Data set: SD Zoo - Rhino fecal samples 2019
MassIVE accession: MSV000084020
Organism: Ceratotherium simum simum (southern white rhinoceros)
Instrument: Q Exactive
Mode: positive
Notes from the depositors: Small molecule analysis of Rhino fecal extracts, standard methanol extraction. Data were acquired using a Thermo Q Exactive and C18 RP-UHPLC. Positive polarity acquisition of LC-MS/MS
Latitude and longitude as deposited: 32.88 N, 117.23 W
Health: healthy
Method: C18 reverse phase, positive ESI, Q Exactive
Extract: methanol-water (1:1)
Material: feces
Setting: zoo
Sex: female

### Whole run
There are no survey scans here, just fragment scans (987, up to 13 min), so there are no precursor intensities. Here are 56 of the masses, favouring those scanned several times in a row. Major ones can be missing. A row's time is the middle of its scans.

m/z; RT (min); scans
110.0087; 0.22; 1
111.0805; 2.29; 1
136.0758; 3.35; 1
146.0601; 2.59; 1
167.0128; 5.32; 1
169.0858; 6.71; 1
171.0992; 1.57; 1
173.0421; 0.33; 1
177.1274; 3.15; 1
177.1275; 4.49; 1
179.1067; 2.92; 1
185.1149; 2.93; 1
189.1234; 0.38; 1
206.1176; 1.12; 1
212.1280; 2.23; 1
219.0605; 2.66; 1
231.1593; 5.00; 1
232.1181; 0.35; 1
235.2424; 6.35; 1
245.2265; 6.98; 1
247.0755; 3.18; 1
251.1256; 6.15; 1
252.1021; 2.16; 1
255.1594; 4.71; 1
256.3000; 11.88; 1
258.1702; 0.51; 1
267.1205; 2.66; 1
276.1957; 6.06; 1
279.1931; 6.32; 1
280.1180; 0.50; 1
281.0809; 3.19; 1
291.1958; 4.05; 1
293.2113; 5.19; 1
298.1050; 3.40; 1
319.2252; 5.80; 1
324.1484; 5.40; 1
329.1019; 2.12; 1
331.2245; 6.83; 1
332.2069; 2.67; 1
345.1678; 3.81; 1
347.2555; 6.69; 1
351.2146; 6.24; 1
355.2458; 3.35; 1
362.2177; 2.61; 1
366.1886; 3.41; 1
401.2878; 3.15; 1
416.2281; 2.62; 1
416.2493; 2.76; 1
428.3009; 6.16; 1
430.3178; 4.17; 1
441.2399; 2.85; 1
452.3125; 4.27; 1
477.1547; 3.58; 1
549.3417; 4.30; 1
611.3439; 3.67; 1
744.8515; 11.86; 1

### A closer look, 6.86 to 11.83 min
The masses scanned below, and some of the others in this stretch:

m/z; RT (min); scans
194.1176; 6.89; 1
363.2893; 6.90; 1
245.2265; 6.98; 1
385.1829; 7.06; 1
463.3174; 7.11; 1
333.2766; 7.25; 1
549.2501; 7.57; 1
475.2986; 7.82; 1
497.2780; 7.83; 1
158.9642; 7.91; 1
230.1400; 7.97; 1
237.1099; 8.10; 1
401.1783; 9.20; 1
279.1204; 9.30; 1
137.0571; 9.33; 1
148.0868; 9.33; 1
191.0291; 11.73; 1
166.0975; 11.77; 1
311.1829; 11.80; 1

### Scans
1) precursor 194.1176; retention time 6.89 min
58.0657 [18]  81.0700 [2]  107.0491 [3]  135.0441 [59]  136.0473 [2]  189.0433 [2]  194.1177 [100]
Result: Tentatively (4-carboxyphenyl)methyl-trimethylazanium, C[N+](C)(C)Cc1ccc(C(=O)O)cc1 (C11H16NO2, [M]+).
Annotated peaks:
  58.0657: C3H8N+ loss of C8H8O2
  107.0491: C7H7O+ loss of C4H9NO
  135.0441: C8H7O2+ loss of C3H9N
  194.1177: C11H16NO2+ precursor
Possible structures for C11H16NO2 [M]+ (probability):
  (4-carboxyphenyl)methyl-trimethylazanium, C[N+](C)(C)Cc1ccc(C(=O)O)cc1 57%
  (3-carboxyphenyl)methyl-trimethylazanium, C[N+](C)(C)Cc1cccc(C(=O)O)c1 6%
  other 37%

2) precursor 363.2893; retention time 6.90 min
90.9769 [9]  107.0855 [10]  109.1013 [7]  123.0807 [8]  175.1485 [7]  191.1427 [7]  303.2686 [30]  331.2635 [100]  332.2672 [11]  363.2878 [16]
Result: C23H39O3+; most likely C23H38O3 as [M+H]+. No structure assigned.
Annotated peaks:
  107.0855: C8H11+
  109.1013: C8H13+
  123.0807: C8H11O+
  175.1485: C13H19+ loss of C10H20O3
  191.1427: C13H19O+ loss of C10H20O2
  303.2686: C21H35O+ loss of C2H4O2
  331.2635: C22H35O2+ loss of CH4O
  363.2878: C23H39O3+ precursor

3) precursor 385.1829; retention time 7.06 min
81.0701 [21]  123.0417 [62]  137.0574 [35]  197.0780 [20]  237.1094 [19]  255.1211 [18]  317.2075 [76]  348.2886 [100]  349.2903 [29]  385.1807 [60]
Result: By mass alone: 81.0701 C6H9+.

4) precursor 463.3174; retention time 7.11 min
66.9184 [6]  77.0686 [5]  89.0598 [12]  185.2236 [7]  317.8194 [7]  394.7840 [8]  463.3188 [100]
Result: Ion formula probably C29H44NaO3+. Another ion of the same compound would help confirm this.

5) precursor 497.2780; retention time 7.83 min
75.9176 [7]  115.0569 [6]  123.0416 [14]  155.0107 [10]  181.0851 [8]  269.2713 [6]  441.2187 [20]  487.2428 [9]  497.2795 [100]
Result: Ion formula probably C28H43NaO4P+. Another ion of the same compound would help confirm this.

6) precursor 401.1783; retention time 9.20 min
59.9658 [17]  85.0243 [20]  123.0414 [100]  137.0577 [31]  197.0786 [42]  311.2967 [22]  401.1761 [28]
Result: Tentative formulas, best first: C17H30NaO9+, score 0.28.

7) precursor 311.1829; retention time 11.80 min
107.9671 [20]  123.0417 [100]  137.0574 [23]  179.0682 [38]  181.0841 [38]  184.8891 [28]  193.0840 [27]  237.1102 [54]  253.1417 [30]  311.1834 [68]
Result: C15H28NaO5+; most likely C15H28O5 as [M+Na]+. No structure assigned.
Annotated peaks:
  123.0417: C5H8NaO2+ loss of C10H20O3
  137.0574: C6H10NaO2+ loss of C9H18O3
  179.0682: C8H12NaO3+ loss of C7H16O2
  181.0841: C8H14NaO3+ loss of C7H14O2
  193.0840: C9H14NaO3+ loss of C6H14O2
  237.1102: C11H18NaO4+ loss of C4H10O
  253.1417: C12H22NaO4+ loss of C3H6O
  311.1834: C15H28NaO5+ precursor

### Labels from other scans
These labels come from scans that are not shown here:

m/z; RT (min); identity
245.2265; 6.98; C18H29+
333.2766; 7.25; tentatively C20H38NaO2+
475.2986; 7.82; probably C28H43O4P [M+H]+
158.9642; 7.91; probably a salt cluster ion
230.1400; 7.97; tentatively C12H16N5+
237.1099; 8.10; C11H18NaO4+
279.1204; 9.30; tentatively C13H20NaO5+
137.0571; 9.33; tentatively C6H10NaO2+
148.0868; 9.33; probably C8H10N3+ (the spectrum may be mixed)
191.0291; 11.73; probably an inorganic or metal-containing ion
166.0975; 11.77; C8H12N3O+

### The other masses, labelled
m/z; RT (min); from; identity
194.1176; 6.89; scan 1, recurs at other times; tentatively (4-carboxyphenyl)methyl-trimethylazanium, C11H16NO2 [M]+, usually a lab contaminant (perhaps background, or a peak's tail)
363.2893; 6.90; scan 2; probably C23H38O3 [M+H]+
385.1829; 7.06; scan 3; unlabelled
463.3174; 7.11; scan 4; tentatively C29H44NaO3+
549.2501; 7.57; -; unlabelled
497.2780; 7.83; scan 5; tentatively C28H43NaO4P+
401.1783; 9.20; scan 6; unlabelled
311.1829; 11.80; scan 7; probably C15H28O5 [M+Na]+